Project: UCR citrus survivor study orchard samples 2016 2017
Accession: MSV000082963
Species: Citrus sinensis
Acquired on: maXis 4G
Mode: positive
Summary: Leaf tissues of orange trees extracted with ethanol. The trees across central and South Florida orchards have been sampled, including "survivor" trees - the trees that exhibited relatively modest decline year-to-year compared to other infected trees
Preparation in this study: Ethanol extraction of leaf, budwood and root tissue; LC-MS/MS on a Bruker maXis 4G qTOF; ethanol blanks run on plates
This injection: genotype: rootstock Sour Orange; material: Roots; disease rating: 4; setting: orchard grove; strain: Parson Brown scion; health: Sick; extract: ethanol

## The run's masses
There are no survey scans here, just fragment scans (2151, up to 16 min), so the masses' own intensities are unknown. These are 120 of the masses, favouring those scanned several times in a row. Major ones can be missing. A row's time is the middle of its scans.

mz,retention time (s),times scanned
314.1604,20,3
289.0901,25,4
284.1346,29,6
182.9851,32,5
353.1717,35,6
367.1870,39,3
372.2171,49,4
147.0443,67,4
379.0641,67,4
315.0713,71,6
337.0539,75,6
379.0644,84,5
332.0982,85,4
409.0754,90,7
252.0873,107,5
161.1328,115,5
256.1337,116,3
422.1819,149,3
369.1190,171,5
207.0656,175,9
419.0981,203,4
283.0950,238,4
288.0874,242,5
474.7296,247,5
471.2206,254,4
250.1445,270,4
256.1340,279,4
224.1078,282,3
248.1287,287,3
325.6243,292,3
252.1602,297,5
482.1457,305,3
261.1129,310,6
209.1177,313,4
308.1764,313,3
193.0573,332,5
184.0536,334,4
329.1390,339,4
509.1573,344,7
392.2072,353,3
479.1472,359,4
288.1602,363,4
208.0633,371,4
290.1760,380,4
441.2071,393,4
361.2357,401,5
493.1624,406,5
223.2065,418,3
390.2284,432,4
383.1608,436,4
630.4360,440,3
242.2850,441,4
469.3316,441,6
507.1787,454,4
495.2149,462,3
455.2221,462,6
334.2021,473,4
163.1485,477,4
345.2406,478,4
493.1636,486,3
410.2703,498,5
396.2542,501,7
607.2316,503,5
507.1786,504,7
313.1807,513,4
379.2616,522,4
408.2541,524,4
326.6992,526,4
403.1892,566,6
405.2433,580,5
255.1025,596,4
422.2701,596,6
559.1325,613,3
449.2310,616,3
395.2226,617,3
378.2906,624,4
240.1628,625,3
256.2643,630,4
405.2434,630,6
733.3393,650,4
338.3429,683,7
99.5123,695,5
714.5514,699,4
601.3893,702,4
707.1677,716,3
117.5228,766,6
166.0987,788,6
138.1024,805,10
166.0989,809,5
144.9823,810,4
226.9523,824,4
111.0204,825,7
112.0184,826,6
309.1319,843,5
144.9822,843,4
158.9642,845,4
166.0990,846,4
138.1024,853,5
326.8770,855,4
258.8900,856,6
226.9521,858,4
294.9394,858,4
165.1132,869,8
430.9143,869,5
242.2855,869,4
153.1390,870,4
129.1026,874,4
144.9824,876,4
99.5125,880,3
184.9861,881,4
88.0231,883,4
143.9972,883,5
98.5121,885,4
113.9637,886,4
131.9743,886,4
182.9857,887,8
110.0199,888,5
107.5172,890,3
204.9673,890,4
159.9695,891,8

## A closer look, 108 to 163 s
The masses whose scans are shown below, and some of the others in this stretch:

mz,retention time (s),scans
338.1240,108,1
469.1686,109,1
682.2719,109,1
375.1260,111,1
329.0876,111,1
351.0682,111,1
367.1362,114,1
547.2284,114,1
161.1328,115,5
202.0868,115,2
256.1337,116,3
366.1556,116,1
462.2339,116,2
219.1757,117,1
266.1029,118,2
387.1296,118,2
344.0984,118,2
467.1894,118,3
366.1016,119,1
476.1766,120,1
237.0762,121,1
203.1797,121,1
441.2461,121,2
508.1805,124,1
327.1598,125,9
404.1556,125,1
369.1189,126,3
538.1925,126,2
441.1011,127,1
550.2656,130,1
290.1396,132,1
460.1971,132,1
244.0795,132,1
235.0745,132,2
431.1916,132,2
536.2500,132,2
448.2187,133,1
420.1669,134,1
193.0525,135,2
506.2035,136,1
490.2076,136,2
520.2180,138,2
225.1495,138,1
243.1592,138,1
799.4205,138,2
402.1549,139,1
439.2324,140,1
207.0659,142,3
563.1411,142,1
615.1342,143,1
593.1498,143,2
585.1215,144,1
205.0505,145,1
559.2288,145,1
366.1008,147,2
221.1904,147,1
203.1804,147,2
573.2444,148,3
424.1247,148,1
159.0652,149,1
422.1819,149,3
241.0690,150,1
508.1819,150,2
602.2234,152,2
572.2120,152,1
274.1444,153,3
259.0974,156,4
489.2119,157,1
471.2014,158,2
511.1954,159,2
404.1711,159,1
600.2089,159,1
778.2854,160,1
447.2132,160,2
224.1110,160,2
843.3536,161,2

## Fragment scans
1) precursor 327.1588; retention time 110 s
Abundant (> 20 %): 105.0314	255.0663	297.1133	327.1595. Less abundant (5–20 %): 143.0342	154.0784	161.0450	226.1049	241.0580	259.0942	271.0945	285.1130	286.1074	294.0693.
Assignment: Ion C20H23O4+, likely [M+H]+ of C20H22O4; structure open.

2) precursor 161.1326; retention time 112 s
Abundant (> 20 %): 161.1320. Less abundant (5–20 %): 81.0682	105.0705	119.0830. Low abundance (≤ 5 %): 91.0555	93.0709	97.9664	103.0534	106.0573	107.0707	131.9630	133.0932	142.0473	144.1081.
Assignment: Best ion formula, uncertain: C12H17+.

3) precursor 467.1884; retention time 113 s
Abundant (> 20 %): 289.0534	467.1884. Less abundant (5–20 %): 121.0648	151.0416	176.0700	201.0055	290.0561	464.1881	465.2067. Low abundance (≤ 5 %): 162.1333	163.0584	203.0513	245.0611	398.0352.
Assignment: Best ion formula, uncertain: C21H32NaO10+. This scan alone may not settle the call. Confidence 0.79.
Peak formulas, by exact mass:
  467.1884 C21H32NaO10+ precursor
  203.0513 C6H12NaO6+
  121.0648 C8H9O+

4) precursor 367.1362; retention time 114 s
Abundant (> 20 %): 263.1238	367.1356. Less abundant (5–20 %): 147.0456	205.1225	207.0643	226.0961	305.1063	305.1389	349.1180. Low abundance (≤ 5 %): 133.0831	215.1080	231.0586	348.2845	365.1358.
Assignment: Best ion formula, uncertain: C16H24NaO8+.

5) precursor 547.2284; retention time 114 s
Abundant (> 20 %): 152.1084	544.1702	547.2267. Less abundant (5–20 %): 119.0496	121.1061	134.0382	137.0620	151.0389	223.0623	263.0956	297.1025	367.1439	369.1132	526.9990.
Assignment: Fragments with one fitting formula: 152.1084 C9H14NO+.

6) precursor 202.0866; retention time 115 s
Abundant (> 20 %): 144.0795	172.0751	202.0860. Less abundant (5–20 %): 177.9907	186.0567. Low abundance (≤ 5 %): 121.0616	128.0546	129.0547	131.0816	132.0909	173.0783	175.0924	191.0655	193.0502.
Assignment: Ion C12H12NO2+, likely [M+H]+ of C12H11NO2; structure open.

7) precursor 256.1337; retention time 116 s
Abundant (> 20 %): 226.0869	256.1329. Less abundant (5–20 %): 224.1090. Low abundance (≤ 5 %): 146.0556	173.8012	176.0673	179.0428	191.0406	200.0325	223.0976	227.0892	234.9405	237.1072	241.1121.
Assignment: Ion C16H18NO2+, likely [M+H]+ of C16H17NO2; structure open. Confidence 0.80.
Peak formulas, by exact mass:
  256.1329 C16H18NO2+ precursor
  226.0869 C14H12NO2+ (loss of C2H6)
  224.1090 C15H14NO+ (loss of CH4O)

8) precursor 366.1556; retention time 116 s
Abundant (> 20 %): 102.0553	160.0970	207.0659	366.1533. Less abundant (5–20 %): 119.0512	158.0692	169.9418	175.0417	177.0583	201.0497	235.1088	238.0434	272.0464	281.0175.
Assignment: Composition C18H24NO7+; not identified further. This scan alone may not settle the call. Confidence 0.96.
Peak formulas, by exact mass:
  366.1533 C18H24NO7+ precursor
  207.0659 C11H11O4+
  160.0970 C7H14NO3+
  102.0553 C4H8NO2+
Structure candidates for C18H23NO7 [M+H]+, most likely first:
  COc1cc(C=CC(=O)OC2CC(C(=O)[O-])[N+](C)(C)C2)cc(OC)c1O (in silico), p=0.14
  COc1cc(C=CC(=O)OC2CCN(C)C(C(=O)O)C2)cc(OC)c1O (in silico), p=0.03
  none of these, p=0.83

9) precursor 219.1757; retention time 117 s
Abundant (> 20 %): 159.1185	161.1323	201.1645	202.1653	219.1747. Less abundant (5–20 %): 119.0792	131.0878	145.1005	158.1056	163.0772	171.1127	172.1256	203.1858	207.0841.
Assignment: Best ion formula, uncertain: C15H23O+. Confidence 0.69.
Peak formulas, by exact mass:
  219.1747 C15H23O+ precursor
  201.1645 C15H21+ (loss of H2O)
  161.1323 C12H17+ (loss of C3H6O)
  145.1005 C11H13+ (loss of C4H10O)
Structure candidates for C15H22O [M+H]+, most likely first:
  Cedrenone, CC1=CC(=O)C23CC1C(C)(C)C2CCC3C, p=0.14
  none of these, p=0.86

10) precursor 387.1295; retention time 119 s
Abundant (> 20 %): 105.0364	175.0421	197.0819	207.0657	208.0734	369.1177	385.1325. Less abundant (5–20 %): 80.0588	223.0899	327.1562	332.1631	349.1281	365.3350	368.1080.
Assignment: Best ion formula, uncertain: C17H23O10+. Confidence 0.62.
Peak formulas, by exact mass:
  369.1177 C17H21O9+ (loss of H2O)
  207.0657 C11H11O4+
  197.0819 C10H13O4+

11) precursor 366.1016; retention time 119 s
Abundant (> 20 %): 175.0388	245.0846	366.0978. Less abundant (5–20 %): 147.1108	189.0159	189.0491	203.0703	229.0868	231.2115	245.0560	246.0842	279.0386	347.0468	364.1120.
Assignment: Best ion formula, uncertain: C17H20NO6S+. This scan alone may not settle the call. Confidence 0.79.
Peak formulas, by exact mass:
  366.0978 C17H20NO6S+ precursor
  245.0846 C11H17O4S+
  229.0868 C14H13O3+
  203.0703 C12H11O3+
  175.0388 C10H7O3+

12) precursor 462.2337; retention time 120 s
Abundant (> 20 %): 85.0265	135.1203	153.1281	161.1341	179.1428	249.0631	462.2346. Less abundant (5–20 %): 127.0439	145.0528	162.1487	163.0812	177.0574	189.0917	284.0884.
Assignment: Best ion formula, uncertain: C21H36NO10+. This scan alone may not settle the call.

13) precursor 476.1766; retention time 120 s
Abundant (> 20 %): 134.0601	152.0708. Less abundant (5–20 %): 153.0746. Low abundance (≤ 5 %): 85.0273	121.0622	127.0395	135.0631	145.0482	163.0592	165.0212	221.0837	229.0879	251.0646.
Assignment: Composition C20H30NO12+; not identified further. Confidence 1.00. Likely class: Benzene and substituted derivatives.
Peak formulas, by exact mass:
  163.0592 C6H11O5+
  152.0708 C8H10NO2+
  145.0482 C6H9O4+
  134.0601 C8H8NO+

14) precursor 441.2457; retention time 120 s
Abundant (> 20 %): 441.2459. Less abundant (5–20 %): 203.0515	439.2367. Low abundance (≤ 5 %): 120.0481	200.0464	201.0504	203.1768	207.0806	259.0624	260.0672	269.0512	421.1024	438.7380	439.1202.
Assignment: Best ion formula, uncertain: C21H38NaO8+.

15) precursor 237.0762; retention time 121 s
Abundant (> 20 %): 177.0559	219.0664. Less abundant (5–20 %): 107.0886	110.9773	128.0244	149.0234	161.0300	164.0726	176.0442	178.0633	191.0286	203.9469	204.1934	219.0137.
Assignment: Ion C12H13O5+, likely [M+H]+ of C12H12O5; structure open. Confidence 0.83.
Peak formulas, by exact mass:
  219.0664 C12H11O4+ (loss of H2O)
  177.0559 C10H9O3+ (loss of C2H4O2)
  149.0234 C8H5O3+ (loss of C4H8O2)

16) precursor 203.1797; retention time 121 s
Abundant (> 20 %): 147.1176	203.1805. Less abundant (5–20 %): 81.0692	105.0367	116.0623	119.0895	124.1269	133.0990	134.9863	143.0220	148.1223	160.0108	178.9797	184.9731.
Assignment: Composition C15H23+; not identified further. Confidence 0.98.
Peak formulas, by exact mass:
  203.1805 C15H23+ precursor
  147.1176 C11H15+ (loss of C4H8)
  81.0692 C6H9+

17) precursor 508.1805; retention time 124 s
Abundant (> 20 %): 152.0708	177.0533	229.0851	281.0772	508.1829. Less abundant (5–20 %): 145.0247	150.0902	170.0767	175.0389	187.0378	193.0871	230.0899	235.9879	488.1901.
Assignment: Ion C24H30NO11+, likely [M+H]+ of C24H29NO11; structure open. This scan alone may not settle the call. Confidence 0.85.
Peak formulas, by exact mass:
  508.1829 C24H30NO11+ precursor
  229.0851 C14H13O3+
  193.0871 C11H13O3+
  187.0378 C11H7O3+
  177.0533 C10H9O3+
  175.0389 C10H7O3+
  152.0708 C8H10NO2+
  150.0902 C9H12NO+

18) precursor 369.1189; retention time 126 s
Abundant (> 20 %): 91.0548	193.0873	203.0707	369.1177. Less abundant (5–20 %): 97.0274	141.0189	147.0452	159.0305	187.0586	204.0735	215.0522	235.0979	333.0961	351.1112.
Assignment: Composition C17H21O9+; not identified further. Confidence 0.95.
Peak formulas, by exact mass:
  369.1177 C17H21O9+ precursor
  333.0961 C17H17O7+ (loss of 2 H2O)
  235.0979 C13H15O4+
  203.0707 C12H11O3+
  193.0873 C11H13O3+
  187.0586 C8H11O5+
  147.0452 C9H7O2+
  141.0189 C6H5O4+
  97.0274 C5H5O2+
  91.0548 C7H7+

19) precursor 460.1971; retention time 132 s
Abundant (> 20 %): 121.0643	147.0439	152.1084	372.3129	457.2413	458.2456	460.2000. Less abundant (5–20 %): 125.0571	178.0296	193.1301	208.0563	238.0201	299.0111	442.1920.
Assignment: Best ion formula, uncertain: C24H30NO8+. This scan alone may not settle the call.

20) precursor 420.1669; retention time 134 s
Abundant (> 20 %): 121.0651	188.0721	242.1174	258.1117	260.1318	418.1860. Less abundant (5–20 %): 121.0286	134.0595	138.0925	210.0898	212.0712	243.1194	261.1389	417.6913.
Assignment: Ion C21H26NO8+, likely [M+H]+ of C21H25NO8; structure open. This scan alone may not settle the call. Confidence 0.82.
Peak formulas, by exact mass:
  258.1117 C15H16NO3+
  242.1174 C15H16NO2+
  212.0712 C13H10NO2+
  210.0898 C14H12NO+
  188.0721 C11H10NO2+
  138.0925 C8H12NO+
  134.0595 C8H8NO+
  121.0651 C8H9O+
  121.0286 C7H5O2+
Structure candidates for C21H25NO8 [M+H]+, most likely first:
  O=C(NCCc1ccc(O)cc1)c1ccccc1OC1OC(CO)C(O)C(O)C1O (in silico), p=0.11
  O=C(NCCc1ccc(OC2OC(CO)C(O)C(O)C2O)cc1)c1ccc(O)cc1 (in silico), p=0.03
  none of these, p=0.86

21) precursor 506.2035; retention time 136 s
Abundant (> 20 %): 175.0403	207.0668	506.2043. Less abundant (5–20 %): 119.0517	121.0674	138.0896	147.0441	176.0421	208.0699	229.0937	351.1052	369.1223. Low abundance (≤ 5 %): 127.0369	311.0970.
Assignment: Composition C25H32NO10+; not identified further. Confidence 0.98.
Peak formulas, by exact mass:
  506.2043 C25H32NO10+ precursor
  351.1052 C17H19O8+
  311.0970 C11H19O10+
  229.0937 C7H17O8+
  207.0668 C11H11O4+
  175.0403 C10H7O3+
  147.0441 C9H7O2+

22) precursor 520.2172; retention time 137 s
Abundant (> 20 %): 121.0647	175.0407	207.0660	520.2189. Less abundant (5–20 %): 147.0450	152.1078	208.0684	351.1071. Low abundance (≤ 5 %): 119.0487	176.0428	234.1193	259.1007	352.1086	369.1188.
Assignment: Ion C26H34NO10+, likely [M+H]+ of C26H33NO10; structure open. Confidence 0.99. Likely class: Cinnamic acids and derivatives.
Peak formulas, by exact mass:
  520.2189 C26H34NO10+ precursor
  369.1188 C17H21O9+
  351.1071 C17H19O8+
  207.0660 C11H11O4+
  152.1078 C9H14NO+
  147.0450 C9H7O2+
  121.0647 C8H9O+
Structure candidates for C26H33NO10 [M+H]+, most likely first:
  CNCCc1ccc(OC2OC(COC(=O)C=Cc3cc(OC)c(O)c(OC)c3)C(O)C(O)C2O)cc1 (in silico), p=0.21
  none of these, p=0.79

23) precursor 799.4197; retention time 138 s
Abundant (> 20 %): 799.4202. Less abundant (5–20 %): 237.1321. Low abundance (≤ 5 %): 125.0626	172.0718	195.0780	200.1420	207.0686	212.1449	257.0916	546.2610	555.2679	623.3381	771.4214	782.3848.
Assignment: Precursor loses CO to 771.4214.

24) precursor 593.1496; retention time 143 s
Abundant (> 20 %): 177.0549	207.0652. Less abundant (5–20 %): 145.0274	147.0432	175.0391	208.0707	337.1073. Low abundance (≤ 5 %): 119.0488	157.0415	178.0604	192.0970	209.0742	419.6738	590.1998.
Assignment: Ion C27H29O15+, likely [M+H]+ of C27H28O15; structure open. Confidence 0.95. Likely class: Organooxygen compounds.
Peak formulas, by exact mass:
  337.1073 C20H17O5+
  207.0652 C11H11O4+
  177.0549 C10H9O3+
  175.0391 C10H7O3+
  147.0432 C9H7O2+
  145.0274 C9H5O2+
  119.0488 C8H7O+

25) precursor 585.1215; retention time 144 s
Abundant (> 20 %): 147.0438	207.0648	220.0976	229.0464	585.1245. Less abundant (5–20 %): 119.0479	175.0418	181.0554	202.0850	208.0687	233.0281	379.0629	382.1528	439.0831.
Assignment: Composition C26H26NaO14+; not identified further. Confidence 0.92.
Peak formulas, by exact mass:
  585.1245 C26H26NaO14+ precursor
  439.0831 C17H20NaO12+
  229.0464 C11H10NaO4+
  207.0648 C11H11O4+
  147.0438 C9H7O2+

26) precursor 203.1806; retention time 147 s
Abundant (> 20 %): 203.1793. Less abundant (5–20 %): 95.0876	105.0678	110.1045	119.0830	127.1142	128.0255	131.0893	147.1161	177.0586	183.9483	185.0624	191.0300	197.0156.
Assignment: Best ion formula, uncertain: C15H23+. This scan alone may not settle the call.

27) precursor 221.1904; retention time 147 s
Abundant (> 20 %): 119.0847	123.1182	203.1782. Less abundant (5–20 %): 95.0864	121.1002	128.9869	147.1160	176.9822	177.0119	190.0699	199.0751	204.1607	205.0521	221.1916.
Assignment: Composition C15H25O+; not identified further. Confidence 0.97.
Peak formulas, by exact mass:
  221.1916 C15H25O+ precursor
  203.1782 C15H23+ (loss of H2O)
  147.1160 C11H15+ (loss of C4H10O)
  123.1182 C9H15+ (loss of C6H10O)
  121.1002 C9H13+
  119.0847 C9H11+
  95.0864 C7H11+

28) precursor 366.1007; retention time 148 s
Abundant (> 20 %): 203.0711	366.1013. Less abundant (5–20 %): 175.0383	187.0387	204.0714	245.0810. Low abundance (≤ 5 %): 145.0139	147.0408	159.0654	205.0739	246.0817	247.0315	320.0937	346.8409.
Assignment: Composition C17H20NO6S+; not identified further. Confidence 0.98. Likely class: Coumarins and derivatives.
Peak formulas, by exact mass:
  366.1013 C17H20NO6S+ precursor
  245.0810 C14H13O4+
  203.0711 C12H11O3+
  187.0387 C11H7O3+
  175.0383 C10H7O3+

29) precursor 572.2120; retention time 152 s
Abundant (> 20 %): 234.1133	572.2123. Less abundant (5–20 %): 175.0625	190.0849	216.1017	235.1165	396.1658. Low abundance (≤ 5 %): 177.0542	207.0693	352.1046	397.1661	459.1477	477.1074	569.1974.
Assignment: Best ion formula, uncertain: C29H34NO11+. Confidence 0.71.
Peak formulas, by exact mass:
  572.2123 C29H34NO11+ precursor
  396.1658 C19H26NO8+
  234.1133 C13H16NO3+
  216.1017 C13H14NO2+
  190.0849 C11H12NO2+

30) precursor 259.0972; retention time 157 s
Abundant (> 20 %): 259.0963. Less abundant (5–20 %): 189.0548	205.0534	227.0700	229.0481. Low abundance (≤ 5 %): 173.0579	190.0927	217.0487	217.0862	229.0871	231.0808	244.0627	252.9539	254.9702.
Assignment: Composition C15H15O4+; not identified further. Confidence 0.99.
Peak formulas, by exact mass:
  259.0963 C15H15O4+ precursor
  229.0871 C14H13O3+ (loss of CH2O)
  229.0481 C13H9O4+ (loss of C2H6)
  227.0700 C14H11O3+ (loss of CH4O)
  217.0862 C13H13O3+ (loss of C2H2O)
  217.0487 C12H9O4+ (loss of C3H6)
  189.0548 C11H9O3+ (loss of C4H6O)
Structure candidates for C15H14O4 [M+H]+, most likely first:
  5-Methoxyseselin, COc1cc2c(c3oc(=O)ccc13)C=CC(C)(C)O2, p=0.11
  Alloxanthoxyletin, COc1cc2oc(=O)ccc2c2c1C=CC(C)(C)O2, p=0.06
  none of these, p=0.83

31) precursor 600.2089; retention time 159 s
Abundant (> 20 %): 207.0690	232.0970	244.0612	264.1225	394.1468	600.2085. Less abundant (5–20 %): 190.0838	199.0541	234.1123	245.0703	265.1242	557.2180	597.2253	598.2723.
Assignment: Ranked ion formulas (unconfirmed): C31H38NO7S2+ 0.11.

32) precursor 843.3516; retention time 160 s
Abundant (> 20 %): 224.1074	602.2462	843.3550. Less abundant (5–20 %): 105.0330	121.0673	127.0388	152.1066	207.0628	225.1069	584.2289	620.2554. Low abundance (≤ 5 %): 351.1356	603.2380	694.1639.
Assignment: Best ion formula, uncertain: C42H55N2O16+. This ion alone may not settle the call. Confidence 0.62.
Peak formulas, by exact mass:
  843.3550 C42H55N2O16+ precursor
  620.2554 C27H42NO15+
  602.2462 C27H40NO14+
  225.1069 C7H17N2O6+
  224.1074 C15H14NO+
  207.0628 C6H11N2O6+
  152.1066 C9H14NO+
  127.0388 C6H7O3+
  105.0330 C7H5O+

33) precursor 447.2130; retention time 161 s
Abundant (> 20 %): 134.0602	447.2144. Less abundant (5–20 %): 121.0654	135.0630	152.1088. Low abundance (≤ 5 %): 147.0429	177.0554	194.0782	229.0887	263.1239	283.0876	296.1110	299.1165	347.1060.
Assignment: Ion C23H31N2O7+, likely [M+H]+ of C23H30N2O7; structure open. Confidence 0.93. Likely class: Benzene and substituted derivatives.
Peak formulas, by exact mass:
  447.2144 C23H31N2O7+ precursor
  299.1165 C20H15N2O+
  296.1110 C14H18NO6+
  177.0554 C10H9O3+
  134.0602 C8H8NO+
  121.0654 C8H9O+
Structure candidates for C23H30N2O7 [M+H]+, most likely first:
  CNCCc1ccc(OC2OC(COC(=O)c3ccccc3NC)C(O)C(O)C2O)cc1 (in silico), p=0.18
  none of these, p=0.82

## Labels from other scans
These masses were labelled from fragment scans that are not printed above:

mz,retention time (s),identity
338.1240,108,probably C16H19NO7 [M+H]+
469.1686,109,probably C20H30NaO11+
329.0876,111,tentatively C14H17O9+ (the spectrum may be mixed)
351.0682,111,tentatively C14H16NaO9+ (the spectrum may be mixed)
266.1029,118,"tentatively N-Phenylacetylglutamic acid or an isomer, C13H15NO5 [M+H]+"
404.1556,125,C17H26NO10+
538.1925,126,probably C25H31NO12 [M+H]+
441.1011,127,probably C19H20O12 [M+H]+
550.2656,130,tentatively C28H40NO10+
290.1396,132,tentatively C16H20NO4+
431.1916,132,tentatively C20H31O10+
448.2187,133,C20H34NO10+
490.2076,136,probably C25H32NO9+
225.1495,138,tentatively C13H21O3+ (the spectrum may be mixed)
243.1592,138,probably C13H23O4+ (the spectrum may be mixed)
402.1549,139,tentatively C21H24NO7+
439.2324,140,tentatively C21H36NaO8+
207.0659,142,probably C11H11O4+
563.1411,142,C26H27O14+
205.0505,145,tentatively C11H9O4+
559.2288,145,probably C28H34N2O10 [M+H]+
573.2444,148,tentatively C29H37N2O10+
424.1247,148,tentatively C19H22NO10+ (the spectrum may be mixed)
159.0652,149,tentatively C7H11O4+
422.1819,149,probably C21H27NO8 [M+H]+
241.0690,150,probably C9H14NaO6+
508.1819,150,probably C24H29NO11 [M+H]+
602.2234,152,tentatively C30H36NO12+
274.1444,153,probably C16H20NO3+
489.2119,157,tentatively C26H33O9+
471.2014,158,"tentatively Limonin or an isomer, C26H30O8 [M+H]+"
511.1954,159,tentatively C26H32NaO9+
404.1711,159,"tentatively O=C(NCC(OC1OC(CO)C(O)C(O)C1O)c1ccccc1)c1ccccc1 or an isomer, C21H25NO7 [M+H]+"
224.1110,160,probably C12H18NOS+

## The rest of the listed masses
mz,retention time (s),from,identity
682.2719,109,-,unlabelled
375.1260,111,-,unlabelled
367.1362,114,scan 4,tentatively C16H24NaO8+
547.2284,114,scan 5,unlabelled
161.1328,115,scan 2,tentatively C12H17+
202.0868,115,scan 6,probably C12H11NO2 [M+H]+
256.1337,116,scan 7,probably C16H17NO2 [M+H]+
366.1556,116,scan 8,probably C18H24NO7+
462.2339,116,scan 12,tentatively C21H36NO10+
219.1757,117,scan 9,tentatively C15H23O+
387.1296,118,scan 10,tentatively C17H23O10+
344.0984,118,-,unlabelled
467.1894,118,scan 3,tentatively C21H32NaO10+
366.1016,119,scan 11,tentatively C17H20NO6S+
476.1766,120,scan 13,C20H30NO12+
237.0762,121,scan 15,probably C12H12O5 [M+H]+
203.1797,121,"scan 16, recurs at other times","C15H23+ (perhaps background, or a peak's tail)"
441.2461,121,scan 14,tentatively C21H38NaO8+
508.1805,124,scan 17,probably C24H29NO11 [M+H]+
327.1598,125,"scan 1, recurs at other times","probably C20H22O4 [M+H]+ (perhaps background, or a peak's tail)"
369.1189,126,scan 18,C17H21O9+
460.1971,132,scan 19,tentatively C24H30NO8+
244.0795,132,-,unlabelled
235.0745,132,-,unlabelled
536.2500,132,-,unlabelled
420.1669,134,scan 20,probably C21H25NO8 [M+H]+
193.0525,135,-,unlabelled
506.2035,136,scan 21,C25H32NO10+
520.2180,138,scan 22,probably C26H33NO10 [M+H]+
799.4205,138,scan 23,unlabelled
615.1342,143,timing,probably [M+Na]+ of the molecule that gives 593.1498 (C27H28O15)
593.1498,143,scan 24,probably C27H28O15 [M+H]+
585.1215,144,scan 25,C26H26NaO14+
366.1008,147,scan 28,C17H20NO6S+
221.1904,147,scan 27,C15H25O+
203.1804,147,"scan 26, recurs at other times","tentatively C15H23+ (perhaps background, or a peak's tail)"
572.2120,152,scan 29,tentatively C29H34NO11+
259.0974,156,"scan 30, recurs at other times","C15H15O4+ (perhaps background, or a peak's tail)"
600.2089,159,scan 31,unlabelled
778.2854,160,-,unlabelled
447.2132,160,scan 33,probably C23H30N2O7 [M+H]+
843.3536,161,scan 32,tentatively C42H55N2O16+

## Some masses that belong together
- At 143 s, 2 masses probably come from one molecule, C27H28O15: 593.1498 [M+H]+ and 615.1342 [M+Na]+.